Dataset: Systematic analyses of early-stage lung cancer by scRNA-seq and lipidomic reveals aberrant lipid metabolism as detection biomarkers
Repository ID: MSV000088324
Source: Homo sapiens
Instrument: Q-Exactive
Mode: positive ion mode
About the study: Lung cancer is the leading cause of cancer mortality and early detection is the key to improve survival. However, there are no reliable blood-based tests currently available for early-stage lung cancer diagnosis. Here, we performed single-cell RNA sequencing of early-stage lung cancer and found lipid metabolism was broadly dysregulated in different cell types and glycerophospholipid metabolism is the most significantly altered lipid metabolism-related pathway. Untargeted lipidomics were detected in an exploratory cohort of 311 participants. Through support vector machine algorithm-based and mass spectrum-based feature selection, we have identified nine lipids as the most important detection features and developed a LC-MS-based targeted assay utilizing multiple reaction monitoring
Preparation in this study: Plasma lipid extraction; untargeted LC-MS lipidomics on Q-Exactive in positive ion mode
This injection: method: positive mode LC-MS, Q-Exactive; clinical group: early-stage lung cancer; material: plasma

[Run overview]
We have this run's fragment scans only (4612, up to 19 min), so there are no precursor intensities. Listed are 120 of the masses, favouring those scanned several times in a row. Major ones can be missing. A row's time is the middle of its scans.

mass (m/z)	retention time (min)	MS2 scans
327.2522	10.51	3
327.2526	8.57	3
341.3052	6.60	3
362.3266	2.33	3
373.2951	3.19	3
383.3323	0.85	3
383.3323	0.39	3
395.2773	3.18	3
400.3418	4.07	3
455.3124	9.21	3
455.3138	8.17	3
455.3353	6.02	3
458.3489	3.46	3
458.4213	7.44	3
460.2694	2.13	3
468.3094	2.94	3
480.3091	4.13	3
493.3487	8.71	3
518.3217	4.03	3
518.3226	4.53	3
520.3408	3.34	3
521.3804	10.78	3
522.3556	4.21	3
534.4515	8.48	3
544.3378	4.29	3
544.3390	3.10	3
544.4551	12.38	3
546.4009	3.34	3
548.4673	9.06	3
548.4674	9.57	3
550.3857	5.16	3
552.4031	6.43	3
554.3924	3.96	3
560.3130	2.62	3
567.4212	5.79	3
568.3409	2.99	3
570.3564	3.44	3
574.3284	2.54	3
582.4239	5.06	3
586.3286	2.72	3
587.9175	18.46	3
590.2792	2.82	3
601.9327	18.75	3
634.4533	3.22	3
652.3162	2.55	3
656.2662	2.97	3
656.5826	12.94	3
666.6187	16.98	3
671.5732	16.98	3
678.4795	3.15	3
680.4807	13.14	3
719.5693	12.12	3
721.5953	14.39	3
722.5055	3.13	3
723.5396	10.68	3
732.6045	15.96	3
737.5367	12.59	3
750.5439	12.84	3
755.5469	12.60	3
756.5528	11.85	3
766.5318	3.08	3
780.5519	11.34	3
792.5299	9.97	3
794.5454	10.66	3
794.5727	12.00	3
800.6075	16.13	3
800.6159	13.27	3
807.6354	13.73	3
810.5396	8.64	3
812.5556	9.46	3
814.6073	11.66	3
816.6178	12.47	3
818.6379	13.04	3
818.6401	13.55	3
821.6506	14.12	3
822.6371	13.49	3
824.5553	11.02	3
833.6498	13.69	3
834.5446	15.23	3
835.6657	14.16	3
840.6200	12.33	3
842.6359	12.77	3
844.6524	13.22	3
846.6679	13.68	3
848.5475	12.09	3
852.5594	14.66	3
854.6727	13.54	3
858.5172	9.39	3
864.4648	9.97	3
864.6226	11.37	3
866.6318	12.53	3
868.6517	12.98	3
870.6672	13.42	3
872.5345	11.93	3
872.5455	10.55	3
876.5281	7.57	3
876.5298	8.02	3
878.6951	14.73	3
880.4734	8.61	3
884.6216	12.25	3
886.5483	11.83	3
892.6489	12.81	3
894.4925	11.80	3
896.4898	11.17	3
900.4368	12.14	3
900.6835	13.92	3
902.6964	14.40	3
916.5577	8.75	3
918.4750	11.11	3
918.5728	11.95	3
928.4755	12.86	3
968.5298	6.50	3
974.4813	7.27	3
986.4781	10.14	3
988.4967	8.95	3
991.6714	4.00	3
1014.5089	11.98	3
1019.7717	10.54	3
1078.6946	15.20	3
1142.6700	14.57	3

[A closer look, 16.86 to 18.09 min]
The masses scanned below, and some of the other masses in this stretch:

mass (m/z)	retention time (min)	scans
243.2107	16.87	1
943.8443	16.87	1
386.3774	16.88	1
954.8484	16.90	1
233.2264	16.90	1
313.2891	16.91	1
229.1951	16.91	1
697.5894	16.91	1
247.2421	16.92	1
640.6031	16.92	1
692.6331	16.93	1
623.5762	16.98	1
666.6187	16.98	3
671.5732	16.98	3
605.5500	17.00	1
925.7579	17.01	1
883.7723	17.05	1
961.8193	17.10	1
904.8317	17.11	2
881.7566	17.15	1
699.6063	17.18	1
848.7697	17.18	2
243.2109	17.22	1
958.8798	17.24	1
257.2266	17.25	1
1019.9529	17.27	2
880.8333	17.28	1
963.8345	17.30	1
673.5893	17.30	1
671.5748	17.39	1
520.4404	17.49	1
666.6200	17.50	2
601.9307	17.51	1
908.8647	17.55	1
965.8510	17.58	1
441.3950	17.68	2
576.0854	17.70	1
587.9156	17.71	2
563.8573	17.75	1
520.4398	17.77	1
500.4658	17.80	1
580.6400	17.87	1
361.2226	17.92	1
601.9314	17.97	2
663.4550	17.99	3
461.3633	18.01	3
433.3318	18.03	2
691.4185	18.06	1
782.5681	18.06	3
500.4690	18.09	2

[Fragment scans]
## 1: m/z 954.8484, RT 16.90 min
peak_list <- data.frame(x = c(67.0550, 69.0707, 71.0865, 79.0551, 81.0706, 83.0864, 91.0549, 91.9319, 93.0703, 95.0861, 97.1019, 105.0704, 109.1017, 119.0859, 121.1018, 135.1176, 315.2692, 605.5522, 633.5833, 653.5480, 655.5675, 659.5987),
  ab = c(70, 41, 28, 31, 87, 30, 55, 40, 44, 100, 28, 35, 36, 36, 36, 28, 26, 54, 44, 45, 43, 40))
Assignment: Assigned product ions: 95.0861 C7H11+, 81.0706 C6H9+. Level 3: TG 58:5 | C61H108O6 | [M+NH4]+.

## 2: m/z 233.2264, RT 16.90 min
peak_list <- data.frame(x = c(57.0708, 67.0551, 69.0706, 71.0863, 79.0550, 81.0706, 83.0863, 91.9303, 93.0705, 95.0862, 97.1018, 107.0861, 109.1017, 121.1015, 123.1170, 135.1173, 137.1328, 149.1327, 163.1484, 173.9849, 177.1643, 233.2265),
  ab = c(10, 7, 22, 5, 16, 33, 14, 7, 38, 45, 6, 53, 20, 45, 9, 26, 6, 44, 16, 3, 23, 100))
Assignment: Peaks explained: 121.1015 C9H13+, 107.0861 C8H11+, 95.0862 C7H11+. Ion formula C17H29+; adduct and structure open.
Candidates for C17H30O [M+H-H2O]+, with the chance of each:
  11% heptadeca-7,9,12-trien-6-ol, CCCCC=CCC=CC=CC(O)CCCCC
  4% C=CCCCCCC(O)C=CC=CCCCCC (in silico)
  85% not listed

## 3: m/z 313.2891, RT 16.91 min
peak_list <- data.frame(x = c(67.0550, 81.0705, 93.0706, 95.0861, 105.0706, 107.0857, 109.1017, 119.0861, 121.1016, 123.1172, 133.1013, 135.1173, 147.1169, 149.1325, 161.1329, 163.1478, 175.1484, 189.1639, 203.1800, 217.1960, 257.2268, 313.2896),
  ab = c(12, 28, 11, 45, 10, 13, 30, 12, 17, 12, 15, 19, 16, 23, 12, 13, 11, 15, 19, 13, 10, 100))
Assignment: Assigned product ions: 109.1017 C8H13+, 95.0861 C7H11+, 81.0705 C6H9+. Ion formula C23H37+; adduct and structure open.

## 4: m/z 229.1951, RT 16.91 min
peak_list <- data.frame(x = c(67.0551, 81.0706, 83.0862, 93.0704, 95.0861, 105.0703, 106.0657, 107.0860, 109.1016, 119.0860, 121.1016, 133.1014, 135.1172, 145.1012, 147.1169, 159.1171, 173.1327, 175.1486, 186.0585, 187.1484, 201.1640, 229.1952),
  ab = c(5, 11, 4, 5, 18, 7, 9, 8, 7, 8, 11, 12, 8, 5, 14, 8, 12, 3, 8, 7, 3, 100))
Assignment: Ion formula C17H25+; adduct and structure open.

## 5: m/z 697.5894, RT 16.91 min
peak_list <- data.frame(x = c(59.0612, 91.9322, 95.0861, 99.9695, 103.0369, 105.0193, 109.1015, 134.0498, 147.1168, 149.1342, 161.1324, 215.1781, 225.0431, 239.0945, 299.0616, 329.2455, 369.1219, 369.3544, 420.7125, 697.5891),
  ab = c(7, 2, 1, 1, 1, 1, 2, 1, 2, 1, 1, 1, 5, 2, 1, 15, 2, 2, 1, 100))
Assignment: Peaks explained: 329.2455 C20H34NaO2+, 109.1015 C8H13+. Lipid CE 20:3 (C47H78O2, [M+Na]+); chains and positions are not fixed.

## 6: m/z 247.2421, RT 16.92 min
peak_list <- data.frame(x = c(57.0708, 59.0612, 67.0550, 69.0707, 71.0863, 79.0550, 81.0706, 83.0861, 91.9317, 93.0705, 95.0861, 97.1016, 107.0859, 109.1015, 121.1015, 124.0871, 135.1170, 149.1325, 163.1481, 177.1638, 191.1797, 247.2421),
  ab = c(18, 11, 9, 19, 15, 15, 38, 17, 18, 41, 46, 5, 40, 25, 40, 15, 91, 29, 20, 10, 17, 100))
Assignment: Fragments: 135.1170 C10H15+, 95.0861 C7H11+. Ion formula C18H31+; adduct and structure open.

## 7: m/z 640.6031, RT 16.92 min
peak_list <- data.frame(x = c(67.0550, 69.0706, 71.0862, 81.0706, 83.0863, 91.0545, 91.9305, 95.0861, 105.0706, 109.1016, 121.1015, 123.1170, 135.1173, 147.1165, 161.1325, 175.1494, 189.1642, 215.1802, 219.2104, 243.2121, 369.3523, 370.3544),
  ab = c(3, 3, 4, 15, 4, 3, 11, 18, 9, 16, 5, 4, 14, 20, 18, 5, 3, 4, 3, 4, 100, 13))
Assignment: Assigned ions: 369.3523 C27H45+, 147.1165 C11H15+. Fragments are those of a cholesteryl ester. Mass fits CE 16:1, C43H74O2, as [M+NH4]+.

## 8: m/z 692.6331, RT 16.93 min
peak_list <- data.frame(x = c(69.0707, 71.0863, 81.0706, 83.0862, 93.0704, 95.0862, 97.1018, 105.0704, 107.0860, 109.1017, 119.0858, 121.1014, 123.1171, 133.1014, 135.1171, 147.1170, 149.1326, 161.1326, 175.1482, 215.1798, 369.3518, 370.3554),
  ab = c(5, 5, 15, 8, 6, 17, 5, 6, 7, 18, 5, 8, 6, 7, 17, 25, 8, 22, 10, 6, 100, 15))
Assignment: Elutes with scan 5, and the two masses fit one molecule, C47H78O2, as [M+Na]+ there and [M+NH4]+ here. Level 3: CE 20:3 | C47H78O2 | [M+NH4]+.

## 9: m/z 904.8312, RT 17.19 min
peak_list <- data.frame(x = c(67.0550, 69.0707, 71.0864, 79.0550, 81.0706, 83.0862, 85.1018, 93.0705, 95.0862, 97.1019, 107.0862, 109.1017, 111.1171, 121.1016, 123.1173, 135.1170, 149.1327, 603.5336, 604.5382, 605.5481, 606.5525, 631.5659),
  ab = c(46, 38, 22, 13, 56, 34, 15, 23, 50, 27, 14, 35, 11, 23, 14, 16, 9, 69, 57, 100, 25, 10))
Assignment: Assigned product ions: 603.5336 C39H71O4+, 109.1017 C8H13+, 95.0862 C7H11+, 81.0706 C6H9+, 69.0707 C5H9+, 67.0550 C5H7+. Ion formula C57H110NO6+; adduct and structure open. Likely class: Glycerolipids.

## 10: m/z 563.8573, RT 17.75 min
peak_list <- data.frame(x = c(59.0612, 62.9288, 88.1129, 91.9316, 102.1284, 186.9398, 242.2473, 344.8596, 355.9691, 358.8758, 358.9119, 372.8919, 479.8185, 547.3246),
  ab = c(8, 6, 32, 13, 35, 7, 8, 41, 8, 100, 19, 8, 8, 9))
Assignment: Likely inorganic or metal-containing ion. A better scan would help confirm this.

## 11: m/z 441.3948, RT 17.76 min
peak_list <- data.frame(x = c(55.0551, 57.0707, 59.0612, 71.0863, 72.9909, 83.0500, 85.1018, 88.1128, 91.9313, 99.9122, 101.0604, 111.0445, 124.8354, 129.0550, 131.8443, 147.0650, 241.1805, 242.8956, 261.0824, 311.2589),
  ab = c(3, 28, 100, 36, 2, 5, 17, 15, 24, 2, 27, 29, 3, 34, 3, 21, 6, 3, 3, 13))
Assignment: Assigned product ions: 129.0550 C6H9O3+, 71.0863 C5H11+. C27H53O4+; most likely C27H52O4 as [M+H]+. No structure assigned. Likely class: Fatty Acyls.
Candidates for C27H52O4 [M+H]+, with the chance of each:
  14% CCCCCCCCCCCCCOC(=O)CCCCC(=O)OCCCCCCCC (in silico)
  86% not listed

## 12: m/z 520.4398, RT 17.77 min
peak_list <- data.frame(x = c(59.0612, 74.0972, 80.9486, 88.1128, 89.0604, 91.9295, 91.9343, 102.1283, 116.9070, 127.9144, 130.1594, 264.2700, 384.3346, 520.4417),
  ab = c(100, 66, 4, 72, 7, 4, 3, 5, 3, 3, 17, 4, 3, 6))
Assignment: Low-mass fragments fit 130.1594 C8H20N+, 89.0604 C4H9O2+, 88.1128 C5H14N+, 74.0972 C4H12N+, 59.0612 C2H7N2+. No formula scored well. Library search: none.

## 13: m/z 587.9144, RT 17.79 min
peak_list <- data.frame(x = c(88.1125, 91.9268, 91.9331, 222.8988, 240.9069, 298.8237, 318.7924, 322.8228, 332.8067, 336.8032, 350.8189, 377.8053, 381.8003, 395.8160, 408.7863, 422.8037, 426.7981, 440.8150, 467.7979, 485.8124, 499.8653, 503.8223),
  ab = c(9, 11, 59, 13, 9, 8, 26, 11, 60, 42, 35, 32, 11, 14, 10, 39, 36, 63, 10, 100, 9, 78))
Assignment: Likely inorganic or metal-containing ion.

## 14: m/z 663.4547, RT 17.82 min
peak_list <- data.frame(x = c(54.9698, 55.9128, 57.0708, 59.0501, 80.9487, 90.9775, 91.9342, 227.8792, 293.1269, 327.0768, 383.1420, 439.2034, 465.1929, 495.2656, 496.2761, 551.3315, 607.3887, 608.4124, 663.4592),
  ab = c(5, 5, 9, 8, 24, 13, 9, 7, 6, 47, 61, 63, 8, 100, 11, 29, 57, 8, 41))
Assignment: [M+H]+ of C42H63O4P; probably Tris(2,4-di-tert-butylphenyl)phosphate, CC(C)(C)c1ccc(OP(=O)(Oc2ccc(C(C)(C)C)cc2C(C)(C)C)Oc2ccc(C(C)(C)C)cc2C(C)(C)C)c(C(C)(C)C)c1 or a near isomer. Likely class: Organic phosphoric acids and derivatives.
Candidates for C42H63O4P [M+H]+, with the chance of each:
  43% Tris(2,4-di-tert-butylphenyl)phosphate, CC(C)(C)c1ccc(OP(=O)(Oc2ccc(C(C)(C)C)cc2C(C)(C)C)Oc2ccc(C(C)(C)C)cc2C(C)(C)C)c(C(C)(C)C)c1
  57% not listed

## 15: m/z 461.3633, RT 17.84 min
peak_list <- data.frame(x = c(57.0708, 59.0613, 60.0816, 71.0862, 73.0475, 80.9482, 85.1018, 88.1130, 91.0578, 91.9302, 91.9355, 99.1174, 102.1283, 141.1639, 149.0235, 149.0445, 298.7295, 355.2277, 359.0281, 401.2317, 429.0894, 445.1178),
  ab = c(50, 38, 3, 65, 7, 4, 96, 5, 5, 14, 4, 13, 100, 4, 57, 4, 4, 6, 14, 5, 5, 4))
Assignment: C29H49O4+; most likely C29H48O4 as [M+H]+. No structure assigned.

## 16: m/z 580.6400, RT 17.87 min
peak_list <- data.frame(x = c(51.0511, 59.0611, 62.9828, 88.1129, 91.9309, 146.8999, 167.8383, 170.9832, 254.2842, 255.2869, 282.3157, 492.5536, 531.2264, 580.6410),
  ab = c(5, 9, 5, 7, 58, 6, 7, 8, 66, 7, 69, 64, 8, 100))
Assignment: Fragments: 492.5536 C34H70N+, 282.3157 C19H40N+, 254.2842 C17H36N+, 88.1129 C5H14N+. Ion formula C39H82NO+; adduct and structure open.

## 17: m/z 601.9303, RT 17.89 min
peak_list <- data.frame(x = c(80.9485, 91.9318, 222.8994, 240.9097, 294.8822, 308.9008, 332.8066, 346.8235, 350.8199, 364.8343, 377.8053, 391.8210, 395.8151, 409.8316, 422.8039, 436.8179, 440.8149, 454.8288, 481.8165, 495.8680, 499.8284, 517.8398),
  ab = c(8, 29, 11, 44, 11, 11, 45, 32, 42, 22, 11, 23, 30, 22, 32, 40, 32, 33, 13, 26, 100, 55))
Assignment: Likely inorganic or metal-containing ion.

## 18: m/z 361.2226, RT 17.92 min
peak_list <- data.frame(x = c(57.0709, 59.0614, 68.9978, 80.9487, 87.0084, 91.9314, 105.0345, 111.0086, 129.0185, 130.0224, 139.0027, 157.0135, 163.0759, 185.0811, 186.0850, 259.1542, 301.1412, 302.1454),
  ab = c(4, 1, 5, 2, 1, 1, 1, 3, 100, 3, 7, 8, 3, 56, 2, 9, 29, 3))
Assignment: [M+H]+ of C18H32O7; probably Tributyl citrate, CCCCOC(=O)CC(O)(CC(=O)OCCCC)C(=O)OCCCC or a near isomer. Likely class: Carboxylic acids and derivatives.
Candidates for C18H32O7 [M+H]+, with the chance of each:
  40% Tributyl citrate, CCCCOC(=O)CC(O)(CC(=O)OCCCC)C(=O)OCCCC
  5% tris(2-methylpropyl) 2-hydroxypropane-1,2,3-tricarboxylate, CC(C)COC(=O)CC(O)(CC(=O)OCC(C)C)C(=O)OCC(C)C
  55% not listed

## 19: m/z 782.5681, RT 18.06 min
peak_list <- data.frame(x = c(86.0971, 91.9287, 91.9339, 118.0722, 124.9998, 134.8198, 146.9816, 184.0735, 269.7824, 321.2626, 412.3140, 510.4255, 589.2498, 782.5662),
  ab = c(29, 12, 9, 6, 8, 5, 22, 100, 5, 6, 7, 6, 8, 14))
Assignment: Best ion formula, uncertain: C42H82NNaO8P+. A better scan would help confirm this.

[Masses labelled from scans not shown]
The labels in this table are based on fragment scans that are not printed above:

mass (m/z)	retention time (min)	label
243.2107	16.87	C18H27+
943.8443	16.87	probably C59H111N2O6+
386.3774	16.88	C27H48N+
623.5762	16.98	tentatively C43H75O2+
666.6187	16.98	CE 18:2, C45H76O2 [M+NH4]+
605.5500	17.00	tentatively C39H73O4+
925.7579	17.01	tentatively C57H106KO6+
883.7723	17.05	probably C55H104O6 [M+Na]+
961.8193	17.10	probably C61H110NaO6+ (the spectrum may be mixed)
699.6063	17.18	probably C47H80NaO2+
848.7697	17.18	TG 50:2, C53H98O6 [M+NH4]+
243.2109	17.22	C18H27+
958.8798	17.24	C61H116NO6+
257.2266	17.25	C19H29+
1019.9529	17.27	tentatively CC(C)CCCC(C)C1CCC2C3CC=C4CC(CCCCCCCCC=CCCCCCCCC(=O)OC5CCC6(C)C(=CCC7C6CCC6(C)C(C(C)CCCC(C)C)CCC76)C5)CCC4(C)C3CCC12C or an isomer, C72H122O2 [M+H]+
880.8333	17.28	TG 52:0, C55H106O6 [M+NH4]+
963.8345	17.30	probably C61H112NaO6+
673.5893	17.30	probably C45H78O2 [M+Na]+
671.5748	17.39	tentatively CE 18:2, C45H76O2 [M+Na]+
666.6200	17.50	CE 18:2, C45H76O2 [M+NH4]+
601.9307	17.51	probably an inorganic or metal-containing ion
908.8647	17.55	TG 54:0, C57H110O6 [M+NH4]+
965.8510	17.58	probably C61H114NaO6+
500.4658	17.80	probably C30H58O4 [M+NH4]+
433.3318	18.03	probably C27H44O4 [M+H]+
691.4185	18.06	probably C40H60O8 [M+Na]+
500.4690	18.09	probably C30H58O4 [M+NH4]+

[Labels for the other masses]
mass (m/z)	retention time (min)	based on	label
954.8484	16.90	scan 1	TG 58:5, C61H108O6 [M+NH4]+
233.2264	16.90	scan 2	C17H29+
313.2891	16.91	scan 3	C23H37+
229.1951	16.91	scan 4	C17H25+
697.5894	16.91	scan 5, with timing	probably [M+Na]+ of the molecule that gives 692.6331 (CE 20:3)
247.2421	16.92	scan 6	C18H31+
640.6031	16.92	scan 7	CE 16:1, C43H74O2 [M+NH4]+
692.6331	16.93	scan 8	CE 20:3, C47H78O2 [M+NH4]+
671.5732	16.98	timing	probably [M+Na]+ of the molecule that gives 666.6187 (CE 18:2)
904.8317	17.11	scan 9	C57H110NO6+
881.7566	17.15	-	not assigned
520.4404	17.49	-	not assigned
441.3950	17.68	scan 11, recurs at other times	probably C27H52O4 [M+H]+ (perhaps background, or a peak's tail)
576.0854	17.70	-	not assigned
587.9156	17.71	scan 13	probably an inorganic or metal-containing ion
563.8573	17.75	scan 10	probably an inorganic or metal-containing ion
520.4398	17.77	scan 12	not assigned
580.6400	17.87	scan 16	C39H82NO+
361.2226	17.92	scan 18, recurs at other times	likely Tributyl citrate or an isomer, C18H32O7 [M+H]+, usually a lab contaminant (perhaps background, or a peak's tail)
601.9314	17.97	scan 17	probably an inorganic or metal-containing ion
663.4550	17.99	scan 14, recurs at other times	likely Tris(2,4-di-tert-butylphenyl)phosphate or an isomer, C42H63O4P [M+H]+, usually a lab contaminant (perhaps background, or a peak's tail)
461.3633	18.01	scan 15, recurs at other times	probably C29H48O4 [M+H]+ (perhaps background, or a peak's tail)
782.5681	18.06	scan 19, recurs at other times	tentatively C42H82NNaO8P+ (perhaps background, or a peak's tail)

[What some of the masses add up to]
- At 16.93 min, 2 masses probably come from one molecule, CE 20:3 (C47H78O2): 692.6331 [M+NH4]+ and 697.5894 [M+Na]+.
- At 16.98 min, 2 masses probably come from one molecule, CE 18:2 (C45H76O2): 666.6187 [M+NH4]+ and 671.5732 [M+Na]+.